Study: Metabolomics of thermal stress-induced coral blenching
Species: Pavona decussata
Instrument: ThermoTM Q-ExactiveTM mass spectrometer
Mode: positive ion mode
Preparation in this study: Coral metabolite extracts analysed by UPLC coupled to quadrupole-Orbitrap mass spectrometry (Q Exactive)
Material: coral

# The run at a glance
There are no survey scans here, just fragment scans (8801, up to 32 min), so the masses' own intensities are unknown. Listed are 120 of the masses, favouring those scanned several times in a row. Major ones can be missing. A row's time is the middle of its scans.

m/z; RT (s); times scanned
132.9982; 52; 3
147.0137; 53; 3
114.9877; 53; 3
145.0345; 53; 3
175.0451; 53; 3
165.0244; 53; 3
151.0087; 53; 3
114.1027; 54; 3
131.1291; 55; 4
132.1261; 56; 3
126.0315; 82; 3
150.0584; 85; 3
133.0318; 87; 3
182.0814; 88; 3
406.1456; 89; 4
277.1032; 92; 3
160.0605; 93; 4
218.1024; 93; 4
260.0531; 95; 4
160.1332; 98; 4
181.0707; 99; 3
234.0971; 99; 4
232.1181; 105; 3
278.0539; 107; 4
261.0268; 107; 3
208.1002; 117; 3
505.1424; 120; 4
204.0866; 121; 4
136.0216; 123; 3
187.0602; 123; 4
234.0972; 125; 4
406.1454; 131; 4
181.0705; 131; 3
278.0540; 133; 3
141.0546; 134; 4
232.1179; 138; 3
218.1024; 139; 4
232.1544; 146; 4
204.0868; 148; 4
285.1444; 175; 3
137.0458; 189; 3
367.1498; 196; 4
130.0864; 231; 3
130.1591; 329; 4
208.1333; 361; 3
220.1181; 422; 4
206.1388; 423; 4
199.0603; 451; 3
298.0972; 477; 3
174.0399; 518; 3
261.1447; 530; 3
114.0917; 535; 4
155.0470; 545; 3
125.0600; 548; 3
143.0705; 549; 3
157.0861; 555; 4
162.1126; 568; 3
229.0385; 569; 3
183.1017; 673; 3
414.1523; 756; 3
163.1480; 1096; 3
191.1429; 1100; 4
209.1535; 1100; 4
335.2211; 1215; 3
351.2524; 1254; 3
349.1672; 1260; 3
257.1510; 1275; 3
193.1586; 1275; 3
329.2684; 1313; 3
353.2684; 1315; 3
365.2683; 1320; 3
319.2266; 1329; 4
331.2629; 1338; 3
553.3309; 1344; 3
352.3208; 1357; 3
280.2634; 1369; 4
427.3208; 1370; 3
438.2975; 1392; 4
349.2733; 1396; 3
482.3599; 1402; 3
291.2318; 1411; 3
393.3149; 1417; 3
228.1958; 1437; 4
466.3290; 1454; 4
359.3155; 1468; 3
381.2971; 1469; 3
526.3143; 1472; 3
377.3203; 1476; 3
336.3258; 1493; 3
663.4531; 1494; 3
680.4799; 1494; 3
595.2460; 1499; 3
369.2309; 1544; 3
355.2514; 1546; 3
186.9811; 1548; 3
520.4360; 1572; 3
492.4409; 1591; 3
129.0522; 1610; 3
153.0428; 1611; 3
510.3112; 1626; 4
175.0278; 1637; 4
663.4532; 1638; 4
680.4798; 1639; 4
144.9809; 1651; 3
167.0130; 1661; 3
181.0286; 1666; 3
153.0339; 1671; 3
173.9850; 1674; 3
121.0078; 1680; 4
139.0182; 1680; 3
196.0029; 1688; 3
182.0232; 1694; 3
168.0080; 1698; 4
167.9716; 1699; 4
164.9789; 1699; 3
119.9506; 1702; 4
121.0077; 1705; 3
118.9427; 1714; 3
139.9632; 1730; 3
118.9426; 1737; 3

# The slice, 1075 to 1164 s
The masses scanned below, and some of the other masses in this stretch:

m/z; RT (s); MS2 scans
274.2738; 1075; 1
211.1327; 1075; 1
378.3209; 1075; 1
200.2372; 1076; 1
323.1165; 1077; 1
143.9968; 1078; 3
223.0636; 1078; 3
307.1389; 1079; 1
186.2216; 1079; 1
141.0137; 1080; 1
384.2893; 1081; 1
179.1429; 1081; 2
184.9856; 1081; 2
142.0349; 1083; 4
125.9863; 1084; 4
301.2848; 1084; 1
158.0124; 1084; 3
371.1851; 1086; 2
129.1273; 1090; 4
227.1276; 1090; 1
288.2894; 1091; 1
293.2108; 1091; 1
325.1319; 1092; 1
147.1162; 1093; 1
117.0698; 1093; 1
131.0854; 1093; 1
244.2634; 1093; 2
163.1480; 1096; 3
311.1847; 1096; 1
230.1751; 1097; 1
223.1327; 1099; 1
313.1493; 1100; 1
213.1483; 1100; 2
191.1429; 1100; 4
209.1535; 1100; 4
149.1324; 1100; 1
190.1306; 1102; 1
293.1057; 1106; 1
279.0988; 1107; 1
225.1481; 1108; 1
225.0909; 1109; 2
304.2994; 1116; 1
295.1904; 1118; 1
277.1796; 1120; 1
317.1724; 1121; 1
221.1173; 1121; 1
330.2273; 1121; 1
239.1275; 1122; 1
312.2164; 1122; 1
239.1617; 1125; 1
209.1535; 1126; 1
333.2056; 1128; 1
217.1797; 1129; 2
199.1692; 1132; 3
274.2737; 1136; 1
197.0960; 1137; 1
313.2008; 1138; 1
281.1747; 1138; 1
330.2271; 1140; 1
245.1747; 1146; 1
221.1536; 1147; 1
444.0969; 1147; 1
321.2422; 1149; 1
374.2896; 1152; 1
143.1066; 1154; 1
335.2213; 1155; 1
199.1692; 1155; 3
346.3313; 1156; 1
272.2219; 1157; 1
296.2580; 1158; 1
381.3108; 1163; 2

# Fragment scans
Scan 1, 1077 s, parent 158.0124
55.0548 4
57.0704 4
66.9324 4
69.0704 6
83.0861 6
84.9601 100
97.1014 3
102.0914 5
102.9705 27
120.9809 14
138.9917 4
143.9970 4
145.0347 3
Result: Probably not a sample metabolite as such: calcium adduct ion, CaC4H8NO3+. (p = 0.67)

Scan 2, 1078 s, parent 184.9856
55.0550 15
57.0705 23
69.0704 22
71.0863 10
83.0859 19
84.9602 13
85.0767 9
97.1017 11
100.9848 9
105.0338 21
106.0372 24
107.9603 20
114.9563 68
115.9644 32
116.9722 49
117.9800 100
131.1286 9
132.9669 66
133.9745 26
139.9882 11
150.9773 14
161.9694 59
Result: Reads as inorganic or metal-containing ion. (p = 0.80)

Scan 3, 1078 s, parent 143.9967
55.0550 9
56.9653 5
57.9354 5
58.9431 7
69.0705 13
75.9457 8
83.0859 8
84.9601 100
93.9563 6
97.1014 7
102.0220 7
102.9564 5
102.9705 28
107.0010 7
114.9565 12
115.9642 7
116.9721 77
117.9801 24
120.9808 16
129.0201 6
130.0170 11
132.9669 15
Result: Reads as inorganic or metal-containing ion. (p = 0.80)

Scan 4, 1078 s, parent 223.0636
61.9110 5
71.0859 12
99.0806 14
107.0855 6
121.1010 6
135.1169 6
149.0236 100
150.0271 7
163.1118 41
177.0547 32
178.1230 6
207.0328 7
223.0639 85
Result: Probably not a sample metabolite as such: calcium adduct ion, CaC10H15O3+. A better scan would help confirm this. (p = 0.78)

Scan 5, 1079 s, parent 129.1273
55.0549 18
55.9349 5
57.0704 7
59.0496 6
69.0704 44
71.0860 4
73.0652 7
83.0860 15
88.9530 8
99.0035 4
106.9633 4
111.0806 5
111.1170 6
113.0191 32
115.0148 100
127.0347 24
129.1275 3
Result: Likely formula C8H16O ([M+H]+, ion C8H17O+). Some main peaks are unassigned, so the spectrum may be mixed.

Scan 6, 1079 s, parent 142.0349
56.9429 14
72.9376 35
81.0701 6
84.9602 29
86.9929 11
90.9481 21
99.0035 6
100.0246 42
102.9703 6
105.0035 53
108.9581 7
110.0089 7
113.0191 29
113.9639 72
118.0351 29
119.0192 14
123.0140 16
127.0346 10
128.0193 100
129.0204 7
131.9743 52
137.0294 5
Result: Neutral losses: C2H2O to 100.0246.

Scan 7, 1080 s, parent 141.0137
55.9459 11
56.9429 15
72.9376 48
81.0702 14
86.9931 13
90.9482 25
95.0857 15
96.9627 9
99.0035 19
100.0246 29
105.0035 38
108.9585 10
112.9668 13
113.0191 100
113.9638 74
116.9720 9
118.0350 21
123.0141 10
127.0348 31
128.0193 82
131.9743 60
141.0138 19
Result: Reads as inorganic or metal-containing ion. A better scan would help confirm this. (p = 0.78)

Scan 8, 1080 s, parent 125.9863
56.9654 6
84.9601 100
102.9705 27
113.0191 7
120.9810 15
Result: Probably not a sample metabolite as such: calcium adduct ion, CaC3H4NO2+. (p = 0.65)

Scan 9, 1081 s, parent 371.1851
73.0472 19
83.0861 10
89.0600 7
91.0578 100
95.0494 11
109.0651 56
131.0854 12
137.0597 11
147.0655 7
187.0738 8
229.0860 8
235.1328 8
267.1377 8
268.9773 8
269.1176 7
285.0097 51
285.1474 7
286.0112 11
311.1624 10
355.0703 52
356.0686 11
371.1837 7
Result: Reads as metal adduct ion. (p = 0.86)

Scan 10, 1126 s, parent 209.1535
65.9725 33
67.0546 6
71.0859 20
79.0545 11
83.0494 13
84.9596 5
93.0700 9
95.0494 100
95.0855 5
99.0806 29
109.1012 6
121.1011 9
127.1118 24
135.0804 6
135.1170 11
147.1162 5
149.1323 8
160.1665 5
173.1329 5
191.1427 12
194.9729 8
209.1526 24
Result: Composition C13H21O2+; not identified further. (p = 0.99).
Structure candidates, most likely first:
0.14 3-[(E)-3-oxooct-1-enyl]cyclopentan-1-one, CCCCCC(=O)C=CC1CCC(=O)C1 as [M+H]+
0.07 3-hydroxy-4-(3-oxooctyl)cyclopentan-1-one, CCCCCC(=O)CCC1CC(=O)CC1O as [M+H-H2O]+
0.06 CCCCCC(=O)CCC1CC=CC1=O as [M+H]+ (in silico)
0.03 5-hydroxytridec-3-ene-2,8-dione, CCCCCC(=O)CCC(O)C=CC(C)=O as [M+H-H2O]+
0.70 something else
Fragment ions:
67.0546 C5H7+
71.0859 C5H11+
79.0545 C6H7+
83.0494 C5H7O+
93.0700 C7H9+
95.0494 C6H7O+
95.0855 C7H11+
99.0806 C6H11O+
109.1012 C8H13+
121.1011 C9H13+ (C4H8O2 lost)
127.1118 C8H15O+ (C5H6O lost)
135.0804 C9H11O+ (C4H10O lost)
135.1170 C10H15+ (C3H6O2 lost)
147.1162 C11H15+ (C2H6O2 lost)
149.1323 C11H17+ (C2H4O2 lost)
173.1329 C13H17+ (2 H2O lost)
191.1427 C13H19O+ (H2O lost)
209.1526 precursor

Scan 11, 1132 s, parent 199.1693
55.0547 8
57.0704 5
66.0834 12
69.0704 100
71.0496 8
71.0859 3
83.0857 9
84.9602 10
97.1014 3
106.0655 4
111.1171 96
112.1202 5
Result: Composition C12H23O2+; not identified further. (p = 1.00).
Structure candidates, most likely first:
0.16 CC(C)C(=O)OCC(C)(C)C(O)C(C)C as [M+H-H2O]+
0.07 (1-hydroxy-2,2,4-trimethylpentan-3-yl) 2-methylpropanoate, CC(C)C(=O)OC(C(C)C)C(C)(C)CO as [M+H-H2O]+
0.04 [(Z)-oct-5-enyl] 2-methylpropanoate, CCC=CCCCCOC(=O)C(C)C as [M+H]+
0.73 something else
Fragment ions:
55.0547 C4H7+
57.0704 C4H9+
69.0704 C5H9+
71.0496 C4H7O+
83.0857 C6H11+
111.1171 C8H15+ (C4H8O2 lost)

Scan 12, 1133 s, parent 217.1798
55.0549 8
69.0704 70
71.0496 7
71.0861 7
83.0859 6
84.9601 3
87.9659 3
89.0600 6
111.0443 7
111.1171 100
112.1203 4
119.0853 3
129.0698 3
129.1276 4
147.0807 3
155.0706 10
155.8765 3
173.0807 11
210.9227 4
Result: Likely formula C12H24O3 ([M+H]+, ion C12H25O3+). (p = 0.95).
Structure candidates for C12H24O3 [M+H]+, most likely first:
0.19 CC(C)C(=O)OCC(C)(C)C(O)C(C)C
0.05 (1-hydroxy-2,2,4-trimethylpentan-3-yl) 2-methylpropanoate, CC(C)C(=O)OC(C(C)C)C(C)(C)CO
0.76 something else
Fragment ions:
55.0549 C4H7+
69.0704 C5H9+
71.0496 C4H7O+
71.0861 C5H11+
83.0859 C6H11+
111.1171 C8H15+
129.1276 C8H17O+ (C4H8O2 lost)

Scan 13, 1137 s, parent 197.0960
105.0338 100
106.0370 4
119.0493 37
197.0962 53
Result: Likely formula C14H12O ([M+H]+, ion C14H13O+). (p = 0.99). Likely class: Benzene and substituted derivatives.
Fragment ions:
105.0338 C7H5O+ (C7H8 lost)
119.0493 C8H7O+ (C6H6 lost)
197.0962 precursor

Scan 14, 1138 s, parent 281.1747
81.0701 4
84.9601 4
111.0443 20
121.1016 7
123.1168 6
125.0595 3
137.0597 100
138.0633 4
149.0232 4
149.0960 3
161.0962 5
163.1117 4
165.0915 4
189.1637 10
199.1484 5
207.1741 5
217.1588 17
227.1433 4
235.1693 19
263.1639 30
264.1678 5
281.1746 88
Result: Composition C16H25O4+; not identified further. (p = 0.99).
Fragment ions:
111.0443 C6H7O2+
121.1016 C9H13+
123.1168 C9H15+
137.0597 C8H9O2+
161.0962 C11H13O+
189.1637 C14H21+ (C2H4O4 lost)
199.1484 C15H19+
207.1741 C14H23O+ (C2H2O3 lost)
217.1588 C15H21O+ (CH2O2 + H2O lost)
235.1693 C15H23O2+ (CH2O2 lost)
263.1639 C16H23O3+ (H2O lost)
281.1746 precursor

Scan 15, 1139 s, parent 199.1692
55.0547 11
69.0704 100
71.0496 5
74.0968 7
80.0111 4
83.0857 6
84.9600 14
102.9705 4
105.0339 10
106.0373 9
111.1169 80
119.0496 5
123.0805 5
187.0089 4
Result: Composition C12H23O2+; not identified further. (p = 1.00).
Structure candidates, most likely first:
0.16 CC(C)C(=O)OCC(C)(C)C(O)C(C)C as [M+H-H2O]+
0.07 (1-hydroxy-2,2,4-trimethylpentan-3-yl) 2-methylpropanoate, CC(C)C(=O)OC(C(C)C)C(C)(C)CO as [M+H-H2O]+
0.04 [(Z)-oct-5-enyl] 2-methylpropanoate, CCC=CCCCCOC(=O)C(C)C as [M+H]+
0.73 something else
Fragment ions:
55.0547 C4H7+
69.0704 C5H9+
71.0496 C4H7O+
83.0857 C6H11+
111.1169 C8H15+ (C4H8O2 lost)

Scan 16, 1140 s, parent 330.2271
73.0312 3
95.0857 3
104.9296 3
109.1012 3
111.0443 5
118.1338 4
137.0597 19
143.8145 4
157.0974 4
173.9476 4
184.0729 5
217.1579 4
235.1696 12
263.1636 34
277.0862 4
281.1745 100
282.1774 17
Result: Likely formula C17H28O5 ([M+NH4]+, ion C17H32NO5+). (p = 0.96).
Structure candidates for C17H28O5 [M+NH4]+, most likely first:
0.19 COC(C)(C)CCCC(C)CC=C(C(=O)O)C(C)=CC(=O)O
0.05 methyl 12-oxo-12-(2-oxooxolan-3-yl)dodecanoate, COC(=O)CCCCCCCCCCC(=O)C1CCOC1=O
0.04 methyl 12-oxo-12-(5-oxooxolan-2-yl)dodecanoate, COC(=O)CCCCCCCCCCC(=O)C1CCC(=O)O1
0.72 something else
Fragment ions:
111.0443 C6H7O2+
137.0597 C8H9O2+
235.1696 C15H23O2+
281.1745 C16H25O4+

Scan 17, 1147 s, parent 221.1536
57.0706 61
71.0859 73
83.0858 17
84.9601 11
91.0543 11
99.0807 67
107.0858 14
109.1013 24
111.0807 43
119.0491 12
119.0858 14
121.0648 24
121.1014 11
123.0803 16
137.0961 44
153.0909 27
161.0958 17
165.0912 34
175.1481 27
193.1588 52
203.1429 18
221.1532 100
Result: Composition C14H21O2+; not identified further. (p = 0.98).
Fragment ions:
57.0706 C4H9+
71.0859 C5H11+
83.0858 C6H11+
91.0543 C7H7+
99.0807 C6H11O+
107.0858 C8H11+
109.1013 C8H13+
111.0807 C7H11O+
119.0491 C8H7O+
119.0858 C9H11+
121.0648 C8H9O+
121.1014 C9H13+
123.0803 C8H11O+ (C6H10O lost)
137.0961 C9H13O+ (C5H8O lost)
153.0909 C9H13O2+ (C5H8 lost)
161.0958 C11H13O+ (C3H8O lost)
165.0912 C10H13O2+ (C4H8 lost)
175.1481 C13H19+ (CH2O2 lost)
193.1588 C13H21O+ (CO lost)
203.1429 C14H19O+ (H2O lost)
221.1532 precursor

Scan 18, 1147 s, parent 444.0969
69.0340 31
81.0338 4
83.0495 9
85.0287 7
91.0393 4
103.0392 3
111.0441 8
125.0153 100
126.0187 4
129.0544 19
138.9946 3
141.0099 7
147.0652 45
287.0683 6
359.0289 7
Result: Likely formula C20H20Cl2O6 ([M+NH4]+, ion C20H24Cl2NO6+). (p = 0.99).
Structure candidates for C20H20Cl2O6 [M+NH4]+, most likely first:
0.08 OCC(O)C1OC(c2cccc(Cl)c2)OC2COC(c3cccc(Cl)c3)OC21
0.05 OCC1OC(c2cccc(Cl)c2)OCC(O)C2OC(c3cccc(Cl)c3)OC12
0.05 OCC(O)C1OC(c2ccc(Cl)cc2)OC2COC(c3ccc(Cl)cc3)OC21
0.04 OC(C1COC(c2ccc(Cl)cc2)O1)C(O)C1COC(c2ccc(Cl)cc2)O1
0.04 OCC(O)C1OC(c2ccc(Cl)cc2)OCC2OC(c3ccc(Cl)cc3)OC21
0.74 something else
Fragment ions:
69.0340 C4H5O+
81.0338 C5H5O+
83.0495 C5H7O+
85.0287 C4H5O2+
91.0393 C3H7O3+
111.0441 C6H7O2+
125.0153 C7H6Cl+
129.0544 C6H9O3+
141.0099 C7H6ClO+
147.0652 C6H11O4+
287.0683 C13H16ClO5+

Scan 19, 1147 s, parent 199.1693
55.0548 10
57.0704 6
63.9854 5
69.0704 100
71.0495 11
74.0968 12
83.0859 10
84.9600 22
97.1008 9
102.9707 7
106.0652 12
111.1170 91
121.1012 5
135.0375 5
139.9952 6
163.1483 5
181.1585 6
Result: Composition C12H23O2+; not identified further. May be an in-source fragment. (p = 1.00).
Fragment ions:
55.0548 C4H7+
57.0704 C4H9+
69.0704 C5H9+
71.0495 C4H7O+
83.0859 C6H11+
97.1008 C7H13+
111.1170 C8H15+ (C4H8O2 lost)
121.1012 C9H13+
163.1483 C12H19+ (2 H2O lost)
181.1585 C12H21O+ (H2O lost)

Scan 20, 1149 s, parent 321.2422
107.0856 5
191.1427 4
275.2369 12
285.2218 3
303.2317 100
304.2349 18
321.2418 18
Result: Likely formula C20H32O3 ([M+H]+, ion C20H33O3+). (p = 0.97).
Fragment ions:
107.0856 C8H11+
191.1427 C13H19O+
275.2369 C19H31O+ (CH2O2 lost)
303.2317 C20H31O2+ (H2O lost)
321.2418 precursor

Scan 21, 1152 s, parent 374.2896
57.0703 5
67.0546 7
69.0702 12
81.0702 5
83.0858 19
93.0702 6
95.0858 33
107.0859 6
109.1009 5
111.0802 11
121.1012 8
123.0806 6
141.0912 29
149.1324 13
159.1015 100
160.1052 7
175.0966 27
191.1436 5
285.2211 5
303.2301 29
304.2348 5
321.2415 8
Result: Tentatively the lipid FA 20:2;O3 (C20H36O5, [M+NH4]+). (p = 0.59).
Fragment ions:
57.0703 C4H9+
67.0546 C5H7+
69.0702 C5H9+
81.0702 C6H9+
83.0858 C6H11+
93.0702 C7H9+
95.0858 C7H11+
107.0859 C8H11+
109.1009 C8H13+
111.0802 C7H11O+
121.1012 C9H13+
123.0806 C8H11O+
141.0912 C8H13O2+
149.1324 C11H17+
159.1015 C8H15O3+
175.0966 C8H15O4+
191.1436 C13H19O+
285.2211 C20H29O+

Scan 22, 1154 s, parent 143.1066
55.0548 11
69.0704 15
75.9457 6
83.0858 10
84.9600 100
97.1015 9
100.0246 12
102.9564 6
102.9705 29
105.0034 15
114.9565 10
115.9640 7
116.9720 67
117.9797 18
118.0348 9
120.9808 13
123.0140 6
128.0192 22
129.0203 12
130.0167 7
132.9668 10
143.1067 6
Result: Likely formula C8H14O2 ([M+H]+, ion C8H15O2+). Some main peaks are unassigned, so the spectrum may be mixed.

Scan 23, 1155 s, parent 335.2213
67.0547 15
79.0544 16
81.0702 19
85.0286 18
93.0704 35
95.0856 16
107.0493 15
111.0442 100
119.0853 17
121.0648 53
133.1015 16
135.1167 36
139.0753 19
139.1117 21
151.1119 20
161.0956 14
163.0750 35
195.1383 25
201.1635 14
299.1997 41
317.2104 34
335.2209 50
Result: Composition C20H31O4+; not identified further. (p = 1.00).
Fragment ions:
67.0547 C5H7+
79.0544 C6H7+
81.0702 C6H9+
85.0286 C4H5O2+
93.0704 C7H9+
95.0856 C7H11+
107.0493 C7H7O+
111.0442 C6H7O2+
119.0853 C9H11+
121.0648 C8H9O+
133.1015 C10H13+
135.1167 C10H15+
139.0753 C8H11O2+
139.1117 C9H15O+
151.1119 C10H15O+
161.0956 C11H13O+
163.0750 C10H11O2+
195.1383 C12H19O2+
201.1635 C15H21+
335.2209 precursor

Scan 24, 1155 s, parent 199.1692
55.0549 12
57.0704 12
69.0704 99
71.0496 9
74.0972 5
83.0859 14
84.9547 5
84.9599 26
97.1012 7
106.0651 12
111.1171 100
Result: Composition C12H23O2+; not identified further. (p = 1.00).
Fragment ions:
55.0549 C4H7+
57.0704 C4H9+
69.0704 C5H9+
71.0496 C4H7O+
83.0859 C6H11+
97.1012 C7H13+
111.1171 C8H15+ (C4H8O2 lost)

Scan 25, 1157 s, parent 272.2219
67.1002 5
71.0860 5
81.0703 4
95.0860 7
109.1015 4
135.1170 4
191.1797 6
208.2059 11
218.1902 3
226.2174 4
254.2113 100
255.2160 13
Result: Likely formula C15H29NO3 ([M+H]+, ion C15H30NO3+). (p = 0.94).
Structure candidates for C15H29NO3 [M+H]+, most likely first:
0.16 15-amino-15-oxopentadecanoic acid, NC(=O)CCCCCCCCCCCCCC(=O)O (in silico)
0.84 something else
Fragment ions:
71.0860 C5H11+
81.0703 C6H9+
95.0860 C7H11+
109.1015 C8H13+
135.1170 C10H15+
191.1797 C14H23+
208.2059 C14H26N+ (CH2O2 + H2O lost)
226.2174 C14H28NO+ (CH2O2 lost)
254.2113 C15H28NO2+ (H2O lost)

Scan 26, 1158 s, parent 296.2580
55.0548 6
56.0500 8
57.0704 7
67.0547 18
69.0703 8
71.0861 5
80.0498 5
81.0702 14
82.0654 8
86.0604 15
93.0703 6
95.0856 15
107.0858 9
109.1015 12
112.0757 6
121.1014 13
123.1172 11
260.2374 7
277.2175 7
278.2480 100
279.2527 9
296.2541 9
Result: Composition C18H34NO2+; not identified further. (p = 1.00).
Fragment ions:
55.0548 C4H7+
56.0500 C3H6N+
57.0704 C4H9+
67.0547 C5H7+
69.0703 C5H9+
71.0861 C5H11+
80.0498 C5H6N+
81.0702 C6H9+
82.0654 C5H8N+
86.0604 C4H8NO+
93.0703 C7H9+
95.0856 C7H11+
107.0858 C8H11+
109.1015 C8H13+
112.0757 C6H10NO+
121.1014 C9H13+
123.1172 C9H15+
260.2374 C18H30N+ (2 H2O lost)
278.2480 C18H32NO+ (H2O lost)

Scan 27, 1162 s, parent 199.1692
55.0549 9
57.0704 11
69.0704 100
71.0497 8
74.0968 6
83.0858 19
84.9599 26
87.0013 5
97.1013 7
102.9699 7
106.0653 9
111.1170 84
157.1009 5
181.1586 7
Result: Composition C12H23O2+; not identified further. (p = 1.00).
Fragment ions:
55.0549 C4H7+
57.0704 C4H9+
69.0704 C5H9+
71.0497 C4H7O+
83.0858 C6H11+
97.1013 C7H13+
111.1170 C8H15+ (C4H8O2 lost)
181.1586 C12H21O+ (H2O lost)

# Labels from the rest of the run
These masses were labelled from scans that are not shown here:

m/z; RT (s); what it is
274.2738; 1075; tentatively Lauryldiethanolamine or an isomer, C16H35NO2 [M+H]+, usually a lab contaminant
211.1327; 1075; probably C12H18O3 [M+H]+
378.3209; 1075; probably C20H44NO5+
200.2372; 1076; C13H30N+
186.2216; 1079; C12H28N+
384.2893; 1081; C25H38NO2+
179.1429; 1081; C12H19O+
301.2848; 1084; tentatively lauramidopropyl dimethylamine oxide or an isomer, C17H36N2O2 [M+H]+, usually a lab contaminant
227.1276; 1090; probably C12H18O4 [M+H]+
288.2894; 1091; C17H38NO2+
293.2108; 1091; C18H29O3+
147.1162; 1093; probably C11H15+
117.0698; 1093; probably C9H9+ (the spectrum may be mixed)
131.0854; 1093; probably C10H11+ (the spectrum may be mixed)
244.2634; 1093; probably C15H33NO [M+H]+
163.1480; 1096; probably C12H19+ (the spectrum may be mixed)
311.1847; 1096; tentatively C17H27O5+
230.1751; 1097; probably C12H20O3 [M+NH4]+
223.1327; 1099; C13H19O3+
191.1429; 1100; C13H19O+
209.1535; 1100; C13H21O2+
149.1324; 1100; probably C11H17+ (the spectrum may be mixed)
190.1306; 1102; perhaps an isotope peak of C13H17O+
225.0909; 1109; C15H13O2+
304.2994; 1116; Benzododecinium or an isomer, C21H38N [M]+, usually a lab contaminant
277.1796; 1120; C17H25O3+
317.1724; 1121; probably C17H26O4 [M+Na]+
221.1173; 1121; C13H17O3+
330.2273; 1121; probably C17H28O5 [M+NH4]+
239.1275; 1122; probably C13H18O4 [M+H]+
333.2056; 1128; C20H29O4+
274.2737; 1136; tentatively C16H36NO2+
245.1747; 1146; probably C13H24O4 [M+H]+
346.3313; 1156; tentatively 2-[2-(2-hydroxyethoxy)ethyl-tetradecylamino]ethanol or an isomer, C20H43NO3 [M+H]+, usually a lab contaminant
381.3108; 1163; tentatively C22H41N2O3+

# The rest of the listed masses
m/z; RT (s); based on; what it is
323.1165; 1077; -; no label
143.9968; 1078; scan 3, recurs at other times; probably an inorganic or metal-containing ion (perhaps background, or a peak's tail)
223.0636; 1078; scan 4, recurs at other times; probably a calcium adduct ion (perhaps background, or a peak's tail)
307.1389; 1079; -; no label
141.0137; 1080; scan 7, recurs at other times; probably an inorganic or metal-containing ion (perhaps background, or a peak's tail)
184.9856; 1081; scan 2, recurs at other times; probably an inorganic or metal-containing ion (perhaps background, or a peak's tail)
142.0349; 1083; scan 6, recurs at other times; no label (perhaps background, or a peak's tail)
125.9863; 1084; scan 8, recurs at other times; probably a calcium adduct ion (perhaps background, or a peak's tail)
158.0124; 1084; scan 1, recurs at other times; probably a calcium adduct ion (perhaps background, or a peak's tail)
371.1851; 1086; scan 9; probably a metal adduct ion
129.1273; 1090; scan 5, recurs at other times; probably C8H16O [M+H]+ (the spectrum may be mixed) (perhaps background, or a peak's tail)
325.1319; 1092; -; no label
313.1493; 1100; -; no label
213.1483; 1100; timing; probably [M+H]+ of the molecule that gives 230.1751 (C12H20O3)
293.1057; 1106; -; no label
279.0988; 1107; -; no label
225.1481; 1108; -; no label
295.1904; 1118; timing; probably [M+H]+ of the molecule that gives 317.1724 (C17H26O4)
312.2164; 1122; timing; probably [M+NH4]+ of the molecule that gives 317.1724 (C17H26O4)
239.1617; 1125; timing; probably [M+Na]+ of the molecule that gives 217.1797 (C12H24O3)
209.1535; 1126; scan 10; C13H21O2+
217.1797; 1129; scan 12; probably C12H24O3 [M+H]+
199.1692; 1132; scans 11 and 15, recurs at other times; C12H23O2+ (perhaps background, or a peak's tail)
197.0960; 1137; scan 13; probably C14H12O [M+H]+
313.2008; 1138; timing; probably [M+H]+ of the molecule that gives 330.2271 (C17H28O5)
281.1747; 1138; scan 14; C16H25O4+
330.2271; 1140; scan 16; probably C17H28O5 [M+NH4]+
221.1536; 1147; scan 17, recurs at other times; C14H21O2+ (perhaps background, or a peak's tail)
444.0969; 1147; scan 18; probably C20H20Cl2O6 [M+NH4]+
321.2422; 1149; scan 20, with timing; probably [M+H-2H2O]+ of the molecule that gives 374.2896 (tentatively FA 20:2;O3)
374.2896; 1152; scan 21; tentatively FA 20:2;O3, C20H36O5 [M+NH4]+
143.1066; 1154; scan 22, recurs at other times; probably C8H14O2 [M+H]+ (the spectrum may be mixed) (perhaps background, or a peak's tail)
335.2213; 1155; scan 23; C20H31O4+
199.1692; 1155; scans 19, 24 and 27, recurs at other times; C12H23O2+ (perhaps background, or a peak's tail)
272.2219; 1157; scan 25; probably C15H29NO3 [M+H]+
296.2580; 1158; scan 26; C18H34NO2+

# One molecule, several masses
- At 1097 s, 2 masses probably come from one molecule, C12H20O3: 230.1751 [M+NH4]+ and 213.1483 [M+H]+.
- At 1121 s, 3 masses probably come from one molecule, C17H26O4: 317.1724 [M+Na]+, 295.1904 [M+H]+ and 312.2164 [M+NH4]+.
- At 1129 s, 2 masses probably come from one molecule, C12H24O3: 217.1797 [M+H]+ and 239.1617 [M+Na]+.
- At 1140 s, 2 masses probably come from one molecule, C17H28O5: 330.2271 [M+NH4]+ and 313.2008 [M+H]+.
- At 1152 s, 2 masses probably come from one molecule, tentatively FA 20:2;O3 (C20H36O5): 374.2896 [M+NH4]+ and 321.2422 [M+H-2H2O]+.